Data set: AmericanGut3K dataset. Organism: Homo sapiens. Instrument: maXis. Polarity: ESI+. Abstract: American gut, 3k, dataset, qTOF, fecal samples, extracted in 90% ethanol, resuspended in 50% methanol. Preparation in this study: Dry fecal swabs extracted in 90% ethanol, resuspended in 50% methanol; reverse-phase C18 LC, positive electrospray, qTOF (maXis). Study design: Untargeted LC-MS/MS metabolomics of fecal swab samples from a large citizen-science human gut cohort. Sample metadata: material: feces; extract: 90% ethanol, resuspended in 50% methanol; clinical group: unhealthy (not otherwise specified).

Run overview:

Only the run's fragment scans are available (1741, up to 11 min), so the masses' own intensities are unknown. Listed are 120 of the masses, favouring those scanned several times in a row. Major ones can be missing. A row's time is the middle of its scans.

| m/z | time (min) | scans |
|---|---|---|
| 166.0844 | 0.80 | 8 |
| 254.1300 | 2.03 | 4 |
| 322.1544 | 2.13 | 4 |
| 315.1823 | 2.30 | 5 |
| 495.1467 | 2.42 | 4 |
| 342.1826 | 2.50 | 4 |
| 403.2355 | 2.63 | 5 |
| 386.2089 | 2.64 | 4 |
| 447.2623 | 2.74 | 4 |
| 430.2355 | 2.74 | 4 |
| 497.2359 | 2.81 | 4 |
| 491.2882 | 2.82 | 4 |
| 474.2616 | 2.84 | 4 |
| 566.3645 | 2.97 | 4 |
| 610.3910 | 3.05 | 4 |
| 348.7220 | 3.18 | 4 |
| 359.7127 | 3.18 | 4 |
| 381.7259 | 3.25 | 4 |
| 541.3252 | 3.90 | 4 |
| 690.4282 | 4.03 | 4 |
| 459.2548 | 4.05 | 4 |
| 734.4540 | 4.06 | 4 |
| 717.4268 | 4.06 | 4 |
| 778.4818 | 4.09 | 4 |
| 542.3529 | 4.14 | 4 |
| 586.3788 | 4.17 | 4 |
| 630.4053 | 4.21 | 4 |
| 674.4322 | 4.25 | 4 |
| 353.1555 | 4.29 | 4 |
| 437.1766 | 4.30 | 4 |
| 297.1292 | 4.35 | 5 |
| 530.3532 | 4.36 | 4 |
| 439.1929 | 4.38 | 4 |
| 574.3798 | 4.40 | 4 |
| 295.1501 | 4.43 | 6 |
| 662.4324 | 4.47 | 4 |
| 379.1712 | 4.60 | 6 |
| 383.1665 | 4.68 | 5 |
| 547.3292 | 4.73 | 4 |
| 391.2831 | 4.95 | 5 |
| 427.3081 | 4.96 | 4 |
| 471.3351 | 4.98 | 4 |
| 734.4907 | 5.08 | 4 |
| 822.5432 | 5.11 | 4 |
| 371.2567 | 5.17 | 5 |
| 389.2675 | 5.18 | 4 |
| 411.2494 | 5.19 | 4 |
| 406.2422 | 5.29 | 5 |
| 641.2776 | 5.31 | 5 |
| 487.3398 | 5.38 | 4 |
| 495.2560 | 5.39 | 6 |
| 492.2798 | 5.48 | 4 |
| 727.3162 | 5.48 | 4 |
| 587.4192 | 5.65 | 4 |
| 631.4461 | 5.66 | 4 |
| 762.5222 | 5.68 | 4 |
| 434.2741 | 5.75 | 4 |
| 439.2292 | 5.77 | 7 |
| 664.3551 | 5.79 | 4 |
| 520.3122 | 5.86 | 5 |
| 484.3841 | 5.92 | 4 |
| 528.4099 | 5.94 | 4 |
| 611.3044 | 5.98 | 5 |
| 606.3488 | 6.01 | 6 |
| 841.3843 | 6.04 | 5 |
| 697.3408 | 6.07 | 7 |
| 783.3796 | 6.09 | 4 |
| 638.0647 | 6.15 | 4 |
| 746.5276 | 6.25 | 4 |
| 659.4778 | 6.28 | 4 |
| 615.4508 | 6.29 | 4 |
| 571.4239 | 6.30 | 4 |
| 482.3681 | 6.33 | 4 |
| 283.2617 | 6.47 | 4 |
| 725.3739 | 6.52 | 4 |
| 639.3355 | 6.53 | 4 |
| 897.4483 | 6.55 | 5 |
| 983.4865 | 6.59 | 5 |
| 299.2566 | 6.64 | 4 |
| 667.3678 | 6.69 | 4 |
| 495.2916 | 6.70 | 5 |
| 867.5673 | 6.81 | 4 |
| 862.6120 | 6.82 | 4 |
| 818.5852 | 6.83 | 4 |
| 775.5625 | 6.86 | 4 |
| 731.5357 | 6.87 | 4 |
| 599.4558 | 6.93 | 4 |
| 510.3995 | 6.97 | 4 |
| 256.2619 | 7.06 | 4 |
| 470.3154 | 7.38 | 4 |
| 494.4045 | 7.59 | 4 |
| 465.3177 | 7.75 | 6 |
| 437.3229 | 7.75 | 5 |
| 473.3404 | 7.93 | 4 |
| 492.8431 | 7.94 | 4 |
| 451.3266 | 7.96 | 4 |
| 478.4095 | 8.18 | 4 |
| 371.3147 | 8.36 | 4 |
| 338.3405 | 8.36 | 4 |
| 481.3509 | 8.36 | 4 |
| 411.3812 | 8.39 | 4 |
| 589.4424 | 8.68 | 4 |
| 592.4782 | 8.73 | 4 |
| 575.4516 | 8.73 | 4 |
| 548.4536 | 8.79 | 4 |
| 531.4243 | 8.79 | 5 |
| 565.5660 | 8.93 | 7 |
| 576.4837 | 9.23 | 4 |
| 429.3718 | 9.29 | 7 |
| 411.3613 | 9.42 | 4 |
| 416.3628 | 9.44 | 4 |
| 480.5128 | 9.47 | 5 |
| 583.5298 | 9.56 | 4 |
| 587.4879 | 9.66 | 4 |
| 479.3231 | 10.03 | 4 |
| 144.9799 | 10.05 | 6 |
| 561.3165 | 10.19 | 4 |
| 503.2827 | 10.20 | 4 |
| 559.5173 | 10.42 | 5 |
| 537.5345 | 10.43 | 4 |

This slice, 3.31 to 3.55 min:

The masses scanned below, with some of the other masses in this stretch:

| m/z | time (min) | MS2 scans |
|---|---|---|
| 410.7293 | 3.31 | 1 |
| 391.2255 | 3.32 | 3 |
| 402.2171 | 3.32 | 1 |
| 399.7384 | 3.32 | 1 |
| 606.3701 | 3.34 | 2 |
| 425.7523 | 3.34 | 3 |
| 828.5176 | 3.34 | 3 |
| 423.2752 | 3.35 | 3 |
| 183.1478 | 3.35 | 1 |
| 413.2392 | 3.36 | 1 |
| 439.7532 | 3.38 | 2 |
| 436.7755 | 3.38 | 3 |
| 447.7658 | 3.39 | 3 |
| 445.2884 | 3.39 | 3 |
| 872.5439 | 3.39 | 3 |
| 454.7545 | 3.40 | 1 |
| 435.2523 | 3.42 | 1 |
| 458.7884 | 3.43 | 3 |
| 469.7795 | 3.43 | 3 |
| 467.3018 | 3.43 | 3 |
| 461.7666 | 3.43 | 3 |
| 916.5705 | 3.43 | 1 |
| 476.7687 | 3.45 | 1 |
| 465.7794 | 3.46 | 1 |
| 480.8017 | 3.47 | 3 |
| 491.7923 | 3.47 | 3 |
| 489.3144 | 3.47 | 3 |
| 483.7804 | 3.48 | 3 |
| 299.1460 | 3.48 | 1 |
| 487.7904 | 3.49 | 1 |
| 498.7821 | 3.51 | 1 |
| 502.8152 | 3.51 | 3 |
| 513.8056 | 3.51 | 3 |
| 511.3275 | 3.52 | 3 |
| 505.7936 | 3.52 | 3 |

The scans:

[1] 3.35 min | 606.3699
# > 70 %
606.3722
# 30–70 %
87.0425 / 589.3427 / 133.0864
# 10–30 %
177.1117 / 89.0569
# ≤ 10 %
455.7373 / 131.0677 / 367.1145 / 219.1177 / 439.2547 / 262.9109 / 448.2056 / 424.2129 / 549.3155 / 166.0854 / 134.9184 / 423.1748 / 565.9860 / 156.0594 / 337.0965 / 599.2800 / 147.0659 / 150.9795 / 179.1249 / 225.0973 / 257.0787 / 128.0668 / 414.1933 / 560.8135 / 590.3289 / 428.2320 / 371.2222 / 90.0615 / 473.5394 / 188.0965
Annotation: Ion formula C26H56NO14+; adduct and structure open.

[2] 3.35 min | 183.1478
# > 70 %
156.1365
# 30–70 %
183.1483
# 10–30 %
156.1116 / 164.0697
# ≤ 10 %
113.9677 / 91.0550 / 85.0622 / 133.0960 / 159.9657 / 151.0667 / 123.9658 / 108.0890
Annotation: Best ion formula, uncertain: C10H19N2O+. A better scan would help confirm this. Much of the strong signal is not assigned to this ion.

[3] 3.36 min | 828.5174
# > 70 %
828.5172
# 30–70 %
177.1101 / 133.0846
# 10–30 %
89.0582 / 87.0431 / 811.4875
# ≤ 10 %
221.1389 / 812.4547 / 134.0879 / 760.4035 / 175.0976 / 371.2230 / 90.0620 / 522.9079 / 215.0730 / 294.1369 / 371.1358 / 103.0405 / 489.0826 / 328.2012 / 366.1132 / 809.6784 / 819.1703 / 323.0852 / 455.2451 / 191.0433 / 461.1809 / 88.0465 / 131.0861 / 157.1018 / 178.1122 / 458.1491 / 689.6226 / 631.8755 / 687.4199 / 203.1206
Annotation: Best ion formula, uncertain: C36H78NO19+. A better scan would help confirm this.

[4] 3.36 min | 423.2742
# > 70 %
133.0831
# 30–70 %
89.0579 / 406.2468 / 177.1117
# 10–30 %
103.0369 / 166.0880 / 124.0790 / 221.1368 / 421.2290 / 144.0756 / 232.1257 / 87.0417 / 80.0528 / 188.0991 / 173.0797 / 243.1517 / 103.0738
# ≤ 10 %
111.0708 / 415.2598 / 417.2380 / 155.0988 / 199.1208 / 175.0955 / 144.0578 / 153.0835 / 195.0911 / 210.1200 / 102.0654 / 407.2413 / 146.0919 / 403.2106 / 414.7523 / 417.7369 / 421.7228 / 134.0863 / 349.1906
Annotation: Neutral losses: NH3 to 406.2468. By mass alone: 144.0756 C5H10N3O2+, 102.0654 C3H8N3O+.

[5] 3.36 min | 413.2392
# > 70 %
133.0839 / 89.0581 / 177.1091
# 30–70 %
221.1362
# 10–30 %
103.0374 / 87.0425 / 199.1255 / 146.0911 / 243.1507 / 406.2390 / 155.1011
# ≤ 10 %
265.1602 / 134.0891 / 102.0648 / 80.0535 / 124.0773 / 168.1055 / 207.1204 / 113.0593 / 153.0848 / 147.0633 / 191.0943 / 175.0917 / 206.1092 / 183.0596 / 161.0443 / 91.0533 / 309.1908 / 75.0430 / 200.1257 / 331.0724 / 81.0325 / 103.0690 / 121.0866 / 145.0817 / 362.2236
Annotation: Probably not a sample metabolite as such: magnesium adduct ion, MgC15H39N3O6S+. Confidence 0.61.

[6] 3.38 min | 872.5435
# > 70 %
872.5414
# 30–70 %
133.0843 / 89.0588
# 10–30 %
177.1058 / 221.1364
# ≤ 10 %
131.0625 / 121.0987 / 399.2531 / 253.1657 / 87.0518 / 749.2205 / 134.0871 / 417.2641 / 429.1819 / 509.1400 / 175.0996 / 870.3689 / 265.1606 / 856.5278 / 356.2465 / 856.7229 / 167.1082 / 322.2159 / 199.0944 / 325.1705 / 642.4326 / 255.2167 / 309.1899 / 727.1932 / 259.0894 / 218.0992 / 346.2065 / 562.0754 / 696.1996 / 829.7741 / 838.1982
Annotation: Best ion formula, uncertain: C38H82NO20+. A better scan would help confirm this.

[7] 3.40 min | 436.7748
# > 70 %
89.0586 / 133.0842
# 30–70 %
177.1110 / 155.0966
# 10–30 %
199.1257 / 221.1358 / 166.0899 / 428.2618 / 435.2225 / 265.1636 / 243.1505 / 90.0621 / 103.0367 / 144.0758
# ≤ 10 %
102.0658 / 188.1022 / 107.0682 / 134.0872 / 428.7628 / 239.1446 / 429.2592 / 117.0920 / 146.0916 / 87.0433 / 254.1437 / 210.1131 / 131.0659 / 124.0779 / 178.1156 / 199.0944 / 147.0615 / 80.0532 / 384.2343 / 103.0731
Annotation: By mass alone: 144.0758 C5H10N3O2+, 89.0586 C4H9O2+.

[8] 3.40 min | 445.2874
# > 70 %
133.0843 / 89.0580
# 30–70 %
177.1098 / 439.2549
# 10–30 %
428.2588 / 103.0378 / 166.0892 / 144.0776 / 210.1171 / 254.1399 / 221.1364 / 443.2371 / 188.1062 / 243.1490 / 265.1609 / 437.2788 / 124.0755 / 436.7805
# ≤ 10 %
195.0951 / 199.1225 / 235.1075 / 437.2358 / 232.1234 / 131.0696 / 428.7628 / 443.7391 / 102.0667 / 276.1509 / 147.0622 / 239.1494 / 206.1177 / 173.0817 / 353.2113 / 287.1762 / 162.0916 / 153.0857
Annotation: Neutral losses: NH3 to 428.2588. By mass alone: 103.0378 C4H7O3+.

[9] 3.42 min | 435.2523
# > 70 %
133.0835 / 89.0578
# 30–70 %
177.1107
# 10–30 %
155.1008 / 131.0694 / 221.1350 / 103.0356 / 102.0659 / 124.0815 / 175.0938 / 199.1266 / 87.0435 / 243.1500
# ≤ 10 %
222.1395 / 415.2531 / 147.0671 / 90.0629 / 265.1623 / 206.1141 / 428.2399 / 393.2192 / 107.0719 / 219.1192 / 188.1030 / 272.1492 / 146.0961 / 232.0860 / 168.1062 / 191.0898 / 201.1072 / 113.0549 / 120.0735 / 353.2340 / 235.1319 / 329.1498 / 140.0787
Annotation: By mass alone: 146.0961 C10H12N+, 87.0435 C4H7O2+.

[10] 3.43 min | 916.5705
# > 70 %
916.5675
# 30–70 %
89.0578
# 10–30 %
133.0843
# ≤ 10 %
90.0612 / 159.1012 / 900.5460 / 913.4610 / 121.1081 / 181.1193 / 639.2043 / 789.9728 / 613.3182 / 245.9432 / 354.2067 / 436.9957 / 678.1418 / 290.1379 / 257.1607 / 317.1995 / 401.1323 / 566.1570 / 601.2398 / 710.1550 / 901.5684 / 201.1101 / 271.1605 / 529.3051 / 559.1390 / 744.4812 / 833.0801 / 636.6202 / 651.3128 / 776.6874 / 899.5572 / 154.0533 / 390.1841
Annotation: Best ion formula, uncertain: C40H86NO21+.

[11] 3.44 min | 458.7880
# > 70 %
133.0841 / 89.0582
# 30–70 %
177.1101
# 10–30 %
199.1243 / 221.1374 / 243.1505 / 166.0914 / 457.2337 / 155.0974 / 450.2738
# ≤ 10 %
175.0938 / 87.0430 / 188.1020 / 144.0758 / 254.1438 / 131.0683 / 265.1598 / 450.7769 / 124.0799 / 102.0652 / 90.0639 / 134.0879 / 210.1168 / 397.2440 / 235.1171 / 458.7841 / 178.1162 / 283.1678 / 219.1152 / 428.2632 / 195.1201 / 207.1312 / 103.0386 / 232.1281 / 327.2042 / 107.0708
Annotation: By mass alone: 144.0758 C5H10N3O2+, 102.0652 C3H8N3O+, 87.0430 C4H7O2+.

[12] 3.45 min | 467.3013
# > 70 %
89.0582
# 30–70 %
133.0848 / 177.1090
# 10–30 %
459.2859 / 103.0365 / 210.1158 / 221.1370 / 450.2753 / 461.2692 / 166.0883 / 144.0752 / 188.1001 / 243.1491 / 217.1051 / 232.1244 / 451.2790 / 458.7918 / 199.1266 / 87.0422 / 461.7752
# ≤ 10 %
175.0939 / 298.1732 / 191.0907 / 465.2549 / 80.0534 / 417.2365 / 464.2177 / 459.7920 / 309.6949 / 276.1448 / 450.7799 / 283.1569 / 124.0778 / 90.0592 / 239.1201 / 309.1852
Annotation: Best ion formula, uncertain: C26H43O7+. Much of the strong signal is not assigned to this ion.

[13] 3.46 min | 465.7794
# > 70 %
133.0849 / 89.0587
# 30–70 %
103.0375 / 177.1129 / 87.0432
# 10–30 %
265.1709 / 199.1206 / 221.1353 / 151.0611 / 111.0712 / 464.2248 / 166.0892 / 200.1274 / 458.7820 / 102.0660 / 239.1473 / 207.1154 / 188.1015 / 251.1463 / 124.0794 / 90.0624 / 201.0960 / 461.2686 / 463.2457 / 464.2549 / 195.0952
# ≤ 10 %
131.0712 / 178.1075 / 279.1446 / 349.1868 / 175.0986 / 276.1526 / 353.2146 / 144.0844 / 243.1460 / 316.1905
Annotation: By mass alone: 89.0587 C4H9O2+, 87.0432 C4H7O2+.

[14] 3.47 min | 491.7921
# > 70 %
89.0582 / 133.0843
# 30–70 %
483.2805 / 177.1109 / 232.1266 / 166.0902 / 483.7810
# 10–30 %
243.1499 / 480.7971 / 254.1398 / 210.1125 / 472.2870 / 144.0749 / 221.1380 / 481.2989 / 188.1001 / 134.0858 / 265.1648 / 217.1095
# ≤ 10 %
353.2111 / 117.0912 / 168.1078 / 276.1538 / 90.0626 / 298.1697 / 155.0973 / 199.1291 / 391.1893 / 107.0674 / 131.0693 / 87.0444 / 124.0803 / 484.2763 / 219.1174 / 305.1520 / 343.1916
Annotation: By mass alone: 117.0912 C6H13O2+, 87.0444 C4H7O2+.

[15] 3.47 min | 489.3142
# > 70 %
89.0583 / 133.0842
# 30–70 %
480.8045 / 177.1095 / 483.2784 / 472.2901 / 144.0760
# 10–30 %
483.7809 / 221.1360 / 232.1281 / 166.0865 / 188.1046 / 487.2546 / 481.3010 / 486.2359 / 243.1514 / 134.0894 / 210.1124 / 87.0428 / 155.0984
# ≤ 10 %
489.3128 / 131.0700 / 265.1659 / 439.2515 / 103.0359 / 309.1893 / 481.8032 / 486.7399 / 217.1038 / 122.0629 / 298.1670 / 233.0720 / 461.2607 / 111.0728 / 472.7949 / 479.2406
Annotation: By mass alone: 144.0760 C5H10N3O2+, 87.0428 C4H7O2+.

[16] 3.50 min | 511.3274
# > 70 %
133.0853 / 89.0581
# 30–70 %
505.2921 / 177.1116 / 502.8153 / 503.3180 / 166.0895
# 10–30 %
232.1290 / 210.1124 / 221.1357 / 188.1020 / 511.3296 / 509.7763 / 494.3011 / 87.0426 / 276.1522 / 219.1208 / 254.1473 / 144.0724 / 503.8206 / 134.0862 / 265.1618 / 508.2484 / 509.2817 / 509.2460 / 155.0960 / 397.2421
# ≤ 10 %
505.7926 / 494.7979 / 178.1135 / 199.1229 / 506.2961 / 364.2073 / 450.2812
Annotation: Best ion formula, uncertain: C28H47O8+. A better scan would help confirm this. Much of the strong signal is not assigned to this ion.

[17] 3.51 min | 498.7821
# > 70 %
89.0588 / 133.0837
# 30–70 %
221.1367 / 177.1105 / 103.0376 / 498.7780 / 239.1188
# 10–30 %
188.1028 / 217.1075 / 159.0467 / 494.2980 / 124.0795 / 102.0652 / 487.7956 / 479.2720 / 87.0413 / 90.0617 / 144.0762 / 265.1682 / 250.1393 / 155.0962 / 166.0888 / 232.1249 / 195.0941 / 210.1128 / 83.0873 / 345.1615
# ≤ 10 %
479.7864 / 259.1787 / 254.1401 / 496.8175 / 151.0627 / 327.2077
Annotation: By mass alone: 102.0652 C3H8N3O+, 89.0588 C4H9O2+.

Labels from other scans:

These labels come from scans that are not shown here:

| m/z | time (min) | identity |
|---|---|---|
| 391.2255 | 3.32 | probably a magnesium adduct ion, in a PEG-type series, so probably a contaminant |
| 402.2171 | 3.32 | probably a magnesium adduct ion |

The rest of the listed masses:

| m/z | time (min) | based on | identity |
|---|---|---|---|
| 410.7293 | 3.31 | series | probably a PEG-type polymer or detergent, one of a series 44.026 Da apart in neutral mass |
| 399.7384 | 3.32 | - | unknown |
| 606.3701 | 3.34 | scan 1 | probably C26H56NO14+ |
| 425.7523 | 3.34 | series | probably a PEG-type polymer or detergent, one of a series 44.026 Da apart in neutral mass |
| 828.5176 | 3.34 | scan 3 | tentatively C36H78NO19+ |
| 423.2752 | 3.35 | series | probably a PEG-type polymer or detergent, one of a series 44.026 Da apart in neutral mass |
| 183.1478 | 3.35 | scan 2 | tentatively C10H19N2O+ (the spectrum may be mixed) |
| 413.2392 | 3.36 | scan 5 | probably a magnesium adduct ion, in a PEG-type series, so probably a contaminant |
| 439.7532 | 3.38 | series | probably a PEG-type polymer or detergent, one of a series 44.026 Da apart in neutral mass |
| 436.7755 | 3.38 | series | probably a PEG-type polymer or detergent, one of a series 44.026 Da apart in neutral mass |
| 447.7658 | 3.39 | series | probably a PEG-type polymer or detergent, one of a series 44.026 Da apart in neutral mass |
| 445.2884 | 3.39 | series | probably a PEG-type polymer or detergent, one of a series 44.026 Da apart in neutral mass |
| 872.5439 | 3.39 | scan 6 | tentatively C38H82NO20+ |
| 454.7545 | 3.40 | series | probably a PEG-type polymer or detergent, one of a series 44.026 Da apart in neutral mass |
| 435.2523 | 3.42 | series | probably a PEG-type polymer or detergent, one of a series 44.026 Da apart in neutral mass |
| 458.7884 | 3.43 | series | probably a PEG-type polymer or detergent, one of a series 44.026 Da apart in neutral mass |
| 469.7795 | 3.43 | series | probably a PEG-type polymer or detergent, one of a series 44.026 Da apart in neutral mass |
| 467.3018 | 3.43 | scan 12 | tentatively C26H43O7+ (the spectrum may be mixed), in a PEG-type series, so probably a contaminant |
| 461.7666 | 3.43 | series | probably a PEG-type polymer or detergent, one of a series 44.026 Da apart in neutral mass |
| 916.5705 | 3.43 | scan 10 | tentatively C40H86NO21+ |
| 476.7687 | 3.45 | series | probably a PEG-type polymer or detergent, one of a series 44.026 Da apart in neutral mass |
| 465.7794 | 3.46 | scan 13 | unknown |
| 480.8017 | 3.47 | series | probably a PEG-type polymer or detergent, one of a series 44.026 Da apart in neutral mass |
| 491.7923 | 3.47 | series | probably a PEG-type polymer or detergent, one of a series 44.026 Da apart in neutral mass |
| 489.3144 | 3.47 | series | probably a PEG-type polymer or detergent, one of a series 44.026 Da apart in neutral mass |
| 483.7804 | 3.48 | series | probably a PEG-type polymer or detergent, one of a series 44.026 Da apart in neutral mass |
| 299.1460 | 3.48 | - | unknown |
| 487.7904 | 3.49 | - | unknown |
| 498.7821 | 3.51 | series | probably a PEG-type polymer or detergent, one of a series 44.026 Da apart in neutral mass |
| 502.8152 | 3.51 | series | probably a PEG-type polymer or detergent, one of a series 44.026 Da apart in neutral mass |
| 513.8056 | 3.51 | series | probably a PEG-type polymer or detergent, one of a series 44.026 Da apart in neutral mass |
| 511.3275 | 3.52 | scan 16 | tentatively C28H47O8+ (the spectrum may be mixed), in a PEG-type series, so probably a contaminant |
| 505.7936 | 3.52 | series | probably a PEG-type polymer or detergent, one of a series 44.026 Da apart in neutral mass |